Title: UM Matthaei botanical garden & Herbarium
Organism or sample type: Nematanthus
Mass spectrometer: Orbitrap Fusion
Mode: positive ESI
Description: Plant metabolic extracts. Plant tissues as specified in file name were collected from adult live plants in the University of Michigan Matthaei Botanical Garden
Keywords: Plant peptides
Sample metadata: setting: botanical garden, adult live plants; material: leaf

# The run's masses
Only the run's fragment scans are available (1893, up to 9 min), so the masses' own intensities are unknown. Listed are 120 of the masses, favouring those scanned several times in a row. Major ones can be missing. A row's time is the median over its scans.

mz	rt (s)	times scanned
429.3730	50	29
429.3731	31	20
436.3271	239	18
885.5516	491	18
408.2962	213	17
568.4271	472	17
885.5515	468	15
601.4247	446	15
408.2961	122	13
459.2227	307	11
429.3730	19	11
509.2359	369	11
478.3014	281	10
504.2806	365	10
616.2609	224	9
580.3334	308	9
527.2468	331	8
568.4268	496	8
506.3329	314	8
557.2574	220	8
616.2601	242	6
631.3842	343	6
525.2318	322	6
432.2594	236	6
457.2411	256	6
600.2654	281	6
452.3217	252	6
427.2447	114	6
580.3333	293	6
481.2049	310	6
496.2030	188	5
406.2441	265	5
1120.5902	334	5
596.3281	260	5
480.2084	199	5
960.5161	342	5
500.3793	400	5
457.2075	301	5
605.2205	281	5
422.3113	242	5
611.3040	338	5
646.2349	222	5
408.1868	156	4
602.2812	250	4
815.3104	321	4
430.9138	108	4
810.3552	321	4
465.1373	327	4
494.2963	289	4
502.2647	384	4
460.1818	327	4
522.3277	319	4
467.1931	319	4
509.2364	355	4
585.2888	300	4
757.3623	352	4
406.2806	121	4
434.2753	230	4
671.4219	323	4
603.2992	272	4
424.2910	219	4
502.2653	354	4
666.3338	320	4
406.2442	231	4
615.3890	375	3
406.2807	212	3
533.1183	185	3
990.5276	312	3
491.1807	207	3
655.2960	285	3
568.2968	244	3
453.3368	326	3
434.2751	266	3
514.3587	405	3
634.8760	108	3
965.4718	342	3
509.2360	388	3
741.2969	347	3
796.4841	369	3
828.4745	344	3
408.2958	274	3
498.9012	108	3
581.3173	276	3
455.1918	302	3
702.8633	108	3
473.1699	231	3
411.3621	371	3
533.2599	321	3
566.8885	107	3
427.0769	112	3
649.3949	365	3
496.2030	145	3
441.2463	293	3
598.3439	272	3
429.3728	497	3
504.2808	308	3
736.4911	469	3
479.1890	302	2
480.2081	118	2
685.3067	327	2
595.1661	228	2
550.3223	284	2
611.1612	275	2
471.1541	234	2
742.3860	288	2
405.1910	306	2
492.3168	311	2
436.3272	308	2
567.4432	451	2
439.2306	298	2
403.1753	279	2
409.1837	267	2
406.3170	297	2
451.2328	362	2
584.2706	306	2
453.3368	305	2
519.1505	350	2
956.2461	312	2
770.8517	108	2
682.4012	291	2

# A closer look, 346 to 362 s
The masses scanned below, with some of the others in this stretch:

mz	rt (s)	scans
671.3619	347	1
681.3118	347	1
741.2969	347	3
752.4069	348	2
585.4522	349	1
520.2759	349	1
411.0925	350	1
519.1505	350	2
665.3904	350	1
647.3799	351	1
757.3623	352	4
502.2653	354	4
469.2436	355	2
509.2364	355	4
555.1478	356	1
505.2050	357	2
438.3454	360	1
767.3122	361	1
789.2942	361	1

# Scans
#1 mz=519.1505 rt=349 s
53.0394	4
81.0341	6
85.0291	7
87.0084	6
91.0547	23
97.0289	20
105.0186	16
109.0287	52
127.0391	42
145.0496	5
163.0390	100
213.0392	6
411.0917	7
[M+H]+ of C25H26O12; a weak lead is 6'-Malonyl-3-Glu Medicarpin (NMR), COc1ccc2c(c1)OC1c3ccc(OC4OC(COC(=O)CC(=O)O)C(O)C(O)C4O)cc3OCC21 or something close to it. Estimated probability 0.51. Likely class: Isoflavonoids. This scan alone may not settle the call.
Peak assignments: 53.0394 C4H5+; 81.0341 C5H5O+; 85.0291 C4H5O2+; 87.0084 C3H3O3+; 91.0547 C7H7+; 97.0289 C5H5O2+; 105.0186 C3H5O4+; 109.0287 C6H5O2+; 127.0391 C6H7O3+; 145.0496 C6H9O4+; 163.0390 C9H7O3+; 213.0392 C9H9O6+; 411.0917 C18H19O11+

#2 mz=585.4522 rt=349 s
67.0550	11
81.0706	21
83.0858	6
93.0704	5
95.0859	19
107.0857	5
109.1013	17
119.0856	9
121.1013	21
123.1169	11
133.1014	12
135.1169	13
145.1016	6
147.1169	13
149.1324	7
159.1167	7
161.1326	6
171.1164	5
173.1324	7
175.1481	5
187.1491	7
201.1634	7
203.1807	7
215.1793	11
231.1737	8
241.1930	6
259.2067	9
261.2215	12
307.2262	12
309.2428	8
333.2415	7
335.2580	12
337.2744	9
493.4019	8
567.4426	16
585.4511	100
Ion formula probably C37H61O5+.
Peak assignments: 67.0550 C5H7+; 81.0706 C6H9+; 83.0858 C6H11+; 93.0704 C7H9+; 95.0859 C7H11+; 107.0857 C8H11+; 109.1013 C8H13+; 119.0856 C9H11+; 121.1013 C9H13+; 123.1169 C9H15+; 133.1014 C10H13+; 135.1169 C10H15+; 145.1016 C11H13+; 147.1169 C11H15+; 149.1324 C11H17+; 159.1167 C12H15+; 161.1326 C12H17+; 171.1164 C13H15+; 173.1324 C13H17+; 175.1481 C13H19+; 201.1634 C15H21+; 215.1793 C16H23+; 231.1737 C16H23O+; 259.2067 C18H27O+; 261.2215 C18H29O+; 307.2262 C19H31O3+; 309.2428 C19H33O3+; 333.2415 C21H33O3+; 335.2580 C21H35O3+; 337.2744 C21H37O3+; 493.4019 C34H53O2+; 567.4426 C37H59O4+; 585.4511 C37H61O5+ precursor

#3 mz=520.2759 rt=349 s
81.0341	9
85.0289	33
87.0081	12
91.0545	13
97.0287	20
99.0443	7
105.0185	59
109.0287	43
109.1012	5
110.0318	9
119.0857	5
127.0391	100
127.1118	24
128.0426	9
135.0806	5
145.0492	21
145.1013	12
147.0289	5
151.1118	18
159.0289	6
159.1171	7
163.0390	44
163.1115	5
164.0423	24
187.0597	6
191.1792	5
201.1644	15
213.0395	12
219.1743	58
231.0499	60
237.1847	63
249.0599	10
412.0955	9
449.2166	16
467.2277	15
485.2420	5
C24H42NO11+; most likely C24H38O11 as [M+NH4]+. No structure assigned. Estimated probability 0.81.
Peak assignments: 81.0341 C5H5O+; 85.0289 C4H5O2+; 87.0081 C3H3O3+; 91.0545 C7H7+; 97.0287 C5H5O2+; 99.0443 C5H7O2+; 105.0185 C3H5O4+; 109.0287 C6H5O2+; 109.1012 C8H13+; 119.0857 C9H11+; 127.0391 C6H7O3+; 127.1118 C8H15O+; 135.0806 C9H11O+; 145.0492 C6H9O4+; 145.1013 C11H13+; 147.0289 C5H7O5+; 151.1118 C10H15O+; 159.0289 C6H7O5+; 159.1171 C12H15+; 163.0390 C9H7O3+; 163.1115 C11H15O+; 187.0597 C8H11O5+; 191.1792 C14H23+; 201.1644 C15H21+; 213.0395 C9H9O6+; 219.1743 C15H23O+; 231.0499 C9H11O7+; 237.1847 C15H25O2+; 249.0599 C9H13O8+; 449.2166 C24H33O8+; 467.2277 C24H35O9+

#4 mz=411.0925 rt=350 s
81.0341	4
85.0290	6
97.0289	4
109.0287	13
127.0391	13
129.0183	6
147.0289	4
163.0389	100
Composition C18H19O11+; not identified further. Estimated probability 0.99.
Peak assignments: 81.0341 C5H5O+; 85.0290 C4H5O2+; 97.0289 C5H5O2+; 109.0287 C6H5O2+; 127.0391 C6H7O3+; 129.0183 C5H5O4+; 147.0289 C5H7O5+; 163.0389 C9H7O3+

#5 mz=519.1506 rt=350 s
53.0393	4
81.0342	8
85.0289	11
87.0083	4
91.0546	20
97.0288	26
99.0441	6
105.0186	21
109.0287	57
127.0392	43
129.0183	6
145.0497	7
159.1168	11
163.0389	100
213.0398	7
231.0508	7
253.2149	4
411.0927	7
[M+H]+ of C25H26O12; a weak lead is 6'-Malonyl-3-Glu Medicarpin (NMR), COc1ccc2c(c1)OC1c3ccc(OC4OC(COC(=O)CC(=O)O)C(O)C(O)C4O)cc3OCC21 or something close to it. This scan alone may not settle the call. Estimated probability 0.68.
Peak assignments: 53.0393 C4H5+; 81.0342 C5H5O+; 85.0289 C4H5O2+; 87.0083 C3H3O3+; 91.0546 C7H7+; 97.0288 C5H5O2+; 99.0441 C5H7O2+; 105.0186 C3H5O4+; 109.0287 C6H5O2+; 127.0392 C6H7O3+; 129.0183 C5H5O4+; 145.0497 C6H9O4+; 159.1168 C12H15+; 163.0389 C9H7O3+; 213.0398 C9H9O6+; 231.0508 C9H11O7+; 411.0927 C18H19O11+
Candidates for C25H26O12 [M+H]+, with the chance of each: 6'-Malonyl-3-Glu Medicarpin (NMR), COc1ccc2c(c1)OC1c3ccc(OC4OC(COC(=O)CC(=O)O)C(O)C(O)C4O)cc3OCC21 (0.38); COc1ccc2c(c1)OCC1c3ccc(OC4OC(COC(=O)CC(=O)O)C(O)C(O)C4O)cc3OC21 (in silico) (0.04); other (0.58)

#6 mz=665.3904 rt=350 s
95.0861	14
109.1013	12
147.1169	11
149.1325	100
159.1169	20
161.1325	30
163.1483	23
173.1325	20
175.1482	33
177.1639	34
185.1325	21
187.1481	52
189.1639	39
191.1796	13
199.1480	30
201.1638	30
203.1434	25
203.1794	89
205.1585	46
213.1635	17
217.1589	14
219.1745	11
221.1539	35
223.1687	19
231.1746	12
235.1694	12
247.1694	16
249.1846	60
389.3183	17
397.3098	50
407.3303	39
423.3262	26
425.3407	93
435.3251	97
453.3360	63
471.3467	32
C36H57O11+; most likely C36H56O11 as [M+H]+. No structure assigned. Estimated probability 0.93.
Peak assignments: 95.0861 C7H11+; 109.1013 C8H13+; 147.1169 C11H15+; 149.1325 C11H17+; 159.1169 C12H15+; 161.1325 C12H17+; 163.1483 C12H19+; 173.1325 C13H17+; 175.1482 C13H19+; 177.1639 C13H21+; 185.1325 C14H17+; 187.1481 C14H19+; 189.1639 C14H21+; 191.1796 C14H23+; 199.1480 C15H19+; 201.1638 C15H21+; 203.1434 C14H19O+; 203.1794 C15H23+; 205.1585 C14H21O+; 213.1635 C16H21+; 217.1589 C15H21O+; 219.1745 C15H23O+; 221.1539 C14H21O2+; 223.1687 C14H23O2+; 231.1746 C16H23O+; 235.1694 C15H23O2+; 247.1694 C16H23O2+; 249.1846 C16H25O2+; 397.3098 C27H41O2+; 407.3303 C29H43O+; 423.3262 C29H43O2+; 425.3407 C29H45O2+; 435.3251 C30H43O2+; 453.3360 C30H45O3+; 471.3467 C30H47O4+

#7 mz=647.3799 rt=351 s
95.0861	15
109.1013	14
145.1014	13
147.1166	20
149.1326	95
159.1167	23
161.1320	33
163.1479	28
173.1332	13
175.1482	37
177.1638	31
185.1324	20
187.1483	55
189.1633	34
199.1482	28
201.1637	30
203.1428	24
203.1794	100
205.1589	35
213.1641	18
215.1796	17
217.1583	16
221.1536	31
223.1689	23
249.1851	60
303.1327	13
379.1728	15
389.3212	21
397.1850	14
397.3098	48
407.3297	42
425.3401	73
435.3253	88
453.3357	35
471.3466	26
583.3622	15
Comes out with scan 6, and the two masses fit one molecule, C36H56O11, as [M+H]+ there and [M+H-H2O]+ here. The ion is then C36H55O10+.
Peak assignments: 95.0861 C7H11+; 109.1013 C8H13+; 145.1014 C11H13+; 147.1166 C11H15+; 149.1326 C11H17+; 159.1167 C12H15+; 161.1320 C12H17+; 163.1479 C12H19+; 173.1332 C13H17+; 175.1482 C13H19+; 177.1638 C13H21+; 185.1324 C14H17+; 187.1483 C14H19+; 189.1633 C14H21+; 199.1482 C15H19+; 201.1637 C15H21+; 203.1428 C14H19O+; 203.1794 C15H23+; 205.1589 C14H21O+; 213.1641 C16H21+; 215.1796 C16H23+; 217.1583 C15H21O+; 221.1536 C14H21O2+; 223.1689 C14H23O2+; 249.1851 C16H25O2+; 389.3212 C29H41+; 397.1850 C20H29O8+; 397.3098 C27H41O2+; 407.3297 C29H43O+; 425.3401 C29H45O2+; 435.3253 C30H43O2+; 453.3357 C30H45O3+; 471.3466 C30H47O4+; 583.3622 C35H51O7+

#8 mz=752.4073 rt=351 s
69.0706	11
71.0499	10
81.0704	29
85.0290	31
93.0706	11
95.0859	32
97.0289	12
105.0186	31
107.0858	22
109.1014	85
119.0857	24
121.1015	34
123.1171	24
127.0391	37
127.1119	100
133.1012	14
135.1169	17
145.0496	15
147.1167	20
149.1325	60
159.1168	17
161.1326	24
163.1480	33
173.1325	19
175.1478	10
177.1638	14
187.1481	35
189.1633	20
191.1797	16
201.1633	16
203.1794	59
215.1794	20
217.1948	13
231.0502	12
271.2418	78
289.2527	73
Ranked ion formulas (unconfirmed): C35H62NO16+ 0.67. Top candidate: [M+NH4]+ of C35H58O16. If C35H62NO16+: fragment formulas: 289.2527 C20H33O+, 271.2418 C20H31+, 231.0502 C9H11O7+, 217.1948 C16H25+, 215.1794 C16H23+, 203.1794 C15H23+, 201.1633 C15H21+, 191.1797 C14H23+, 189.1633 C14H21+, 187.1481 C14H19+, 177.1638 C13H21+, 175.1478 C13H19+, 173.1325 C13H17+, 163.1480 C12H19+, 161.1326 C12H17+, 159.1168 C12H15+, 149.1325 C11H17+, 147.1167 C11H15+, 145.0496 C6H9O4+, 135.1169 C10H15+, 133.1012 C10H13+, 127.1119 C8H15O+, 127.0391 C6H7O3+, 123.1171 C9H15+, 121.1015 C9H13+, 119.0857 C9H11+, 109.1014 C8H13+, 107.0858 C8H11+, 105.0186 C3H5O4+, 97.0289 C5H5O2+, 95.0859 C7H11+, 93.0706 C7H9+, 85.0290 C4H5O2+, 81.0704 C6H9+, 71.0499 C4H7O+, 69.0706 C5H9+.

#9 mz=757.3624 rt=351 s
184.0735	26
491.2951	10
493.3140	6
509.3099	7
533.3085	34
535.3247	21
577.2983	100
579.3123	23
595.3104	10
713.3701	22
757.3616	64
Ion formula probably C35H58NaO16+. This scan alone may not settle the call. Estimated probability 0.72.
Peak assignments: 533.3085 C28H46NaO8+; 577.2983 C29H46NaO10+; 579.3123 C29H48NaO10+; 713.3701 C34H58NaO14+; 757.3616 C35H58NaO16+ precursor

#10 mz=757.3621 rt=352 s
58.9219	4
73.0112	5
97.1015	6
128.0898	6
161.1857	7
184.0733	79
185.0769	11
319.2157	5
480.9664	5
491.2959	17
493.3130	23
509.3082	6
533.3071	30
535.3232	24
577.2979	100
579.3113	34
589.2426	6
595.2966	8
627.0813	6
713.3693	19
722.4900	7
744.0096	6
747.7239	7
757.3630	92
Losses from the precursor: C6H12O6 to 577.2979. Low-mass fragments fit 97.1015 C7H13+.

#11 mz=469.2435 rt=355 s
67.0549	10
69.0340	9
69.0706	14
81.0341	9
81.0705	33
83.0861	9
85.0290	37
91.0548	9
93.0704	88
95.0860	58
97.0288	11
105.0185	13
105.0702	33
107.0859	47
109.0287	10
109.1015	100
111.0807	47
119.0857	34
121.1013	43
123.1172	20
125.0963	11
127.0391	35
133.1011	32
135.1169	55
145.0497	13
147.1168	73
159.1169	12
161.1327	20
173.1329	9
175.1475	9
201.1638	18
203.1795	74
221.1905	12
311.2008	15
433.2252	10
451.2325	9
Composition C24H37O9+; not identified further. Estimated probability 0.98.
Peak assignments: 67.0549 C5H7+; 69.0340 C4H5O+; 69.0706 C5H9+; 81.0341 C5H5O+; 81.0705 C6H9+; 83.0861 C6H11+; 85.0290 C4H5O2+; 91.0548 C7H7+; 93.0704 C7H9+; 95.0860 C7H11+; 97.0288 C5H5O2+; 105.0185 C3H5O4+; 105.0702 C8H9+; 107.0859 C8H11+; 109.0287 C6H5O2+; 109.1015 C8H13+; 111.0807 C7H11O+; 119.0857 C9H11+; 121.1013 C9H13+; 123.1172 C9H15+; 125.0963 C8H13O+; 127.0391 C6H7O3+; 133.1011 C10H13+; 135.1169 C10H15+; 145.0497 C6H9O4+; 147.1168 C11H15+; 159.1169 C12H15+; 161.1327 C12H17+; 173.1329 C13H17+; 175.1475 C13H19+; 201.1638 C15H21+; 203.1795 C15H23+; 221.1905 C15H25O+; 311.2008 C21H27O2+; 451.2325 C24H35O8+

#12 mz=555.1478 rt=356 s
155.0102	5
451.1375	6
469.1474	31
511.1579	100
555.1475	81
C26H28NaO12+; most likely C26H28O12 as [M+Na]+. No structure assigned. Estimated probability 0.97.
Peak assignments: 469.1474 C23H26NaO9+; 511.1579 C25H28NaO10+; 555.1475 C26H28NaO12+ precursor

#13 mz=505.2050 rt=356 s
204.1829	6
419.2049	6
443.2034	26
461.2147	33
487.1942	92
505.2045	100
C24H34NaO10+; most likely C24H34O10 as [M+Na]+. No structure assigned. Estimated probability 0.90.
Peak assignments: 419.2049 C21H32NaO7+; 443.2034 C23H32NaO7+; 461.2147 C23H34NaO8+; 487.1942 C24H32NaO9+; 505.2045 C24H34NaO10+ precursor

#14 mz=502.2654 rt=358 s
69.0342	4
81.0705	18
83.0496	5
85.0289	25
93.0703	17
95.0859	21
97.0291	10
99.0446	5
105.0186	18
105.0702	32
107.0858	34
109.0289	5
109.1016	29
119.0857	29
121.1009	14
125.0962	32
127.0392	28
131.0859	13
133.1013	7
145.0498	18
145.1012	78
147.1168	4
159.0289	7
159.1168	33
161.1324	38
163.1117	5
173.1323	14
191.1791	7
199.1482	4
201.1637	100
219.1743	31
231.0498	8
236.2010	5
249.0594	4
C24H40NO10+; most likely C24H36O10 as [M+NH4]+. No structure assigned. Estimated probability 0.98. Likely class: Prenol lipids.
Peak assignments: 69.0342 C4H5O+; 81.0705 C6H9+; 83.0496 C5H7O+; 85.0289 C4H5O2+; 93.0703 C7H9+; 95.0859 C7H11+; 97.0291 C5H5O2+; 99.0446 C5H7O2+; 105.0186 C3H5O4+; 105.0702 C8H9+; 107.0858 C8H11+; 109.0289 C6H5O2+; 109.1016 C8H13+; 119.0857 C9H11+; 121.1009 C9H13+; 125.0962 C8H13O+; 127.0392 C6H7O3+; 131.0859 C10H11+; 133.1013 C10H13+; 145.0498 C6H9O4+; 145.1012 C11H13+; 147.1168 C11H15+; 159.0289 C6H7O5+; 159.1168 C12H15+; 161.1324 C12H17+; 163.1117 C11H15O+; 173.1323 C13H17+; 191.1791 C14H23+; 199.1482 C15H19+; 201.1637 C15H21+; 219.1743 C15H23O+; 231.0498 C9H11O7+; 236.2010 C15H26NO+; 249.0594 C9H13O8+

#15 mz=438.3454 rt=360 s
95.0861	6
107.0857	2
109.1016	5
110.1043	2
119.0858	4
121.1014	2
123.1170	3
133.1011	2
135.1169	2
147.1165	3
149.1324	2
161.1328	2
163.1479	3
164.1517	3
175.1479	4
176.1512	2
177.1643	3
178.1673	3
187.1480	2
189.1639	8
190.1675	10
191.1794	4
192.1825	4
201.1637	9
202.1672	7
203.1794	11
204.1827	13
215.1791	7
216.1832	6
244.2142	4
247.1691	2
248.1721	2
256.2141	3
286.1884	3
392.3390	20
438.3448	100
Ion formula probably C30H45O2+. What was isolated is the M+1 isotope of that ion. Estimated probability 0.85.

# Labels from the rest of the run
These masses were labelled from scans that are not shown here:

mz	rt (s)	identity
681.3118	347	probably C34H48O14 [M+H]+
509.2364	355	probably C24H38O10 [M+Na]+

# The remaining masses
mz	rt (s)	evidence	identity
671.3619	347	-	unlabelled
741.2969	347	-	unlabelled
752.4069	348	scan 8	unlabelled
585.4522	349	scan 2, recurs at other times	tentatively C37H61O5+ (perhaps background, or a peak's tail)
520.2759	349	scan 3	probably C24H38O11 [M+NH4]+
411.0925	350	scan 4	C18H19O11+
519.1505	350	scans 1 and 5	tentatively 6'-Malonyl-3-Glu Medicarpin (NMR) or an isomer, C25H26O12 [M+H]+
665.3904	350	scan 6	probably C36H56O11 [M+H]+
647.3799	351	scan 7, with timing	probably [M+H-H2O]+ of the molecule that gives 665.3904 (C36H56O11)
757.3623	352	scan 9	tentatively C35H58NaO16+
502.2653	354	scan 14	probably C24H36O10 [M+NH4]+
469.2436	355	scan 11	C24H37O9+
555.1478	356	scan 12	probably C26H28O12 [M+Na]+
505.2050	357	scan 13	probably C24H34O10 [M+Na]+
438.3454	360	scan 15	perhaps an isotope peak of C30H45O2+
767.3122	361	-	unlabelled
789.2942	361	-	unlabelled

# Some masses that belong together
- At 350 s, 2 masses probably come from one molecule, C36H56O11: 665.3904 [M+H]+ and 647.3799 [M+H-H2O]+.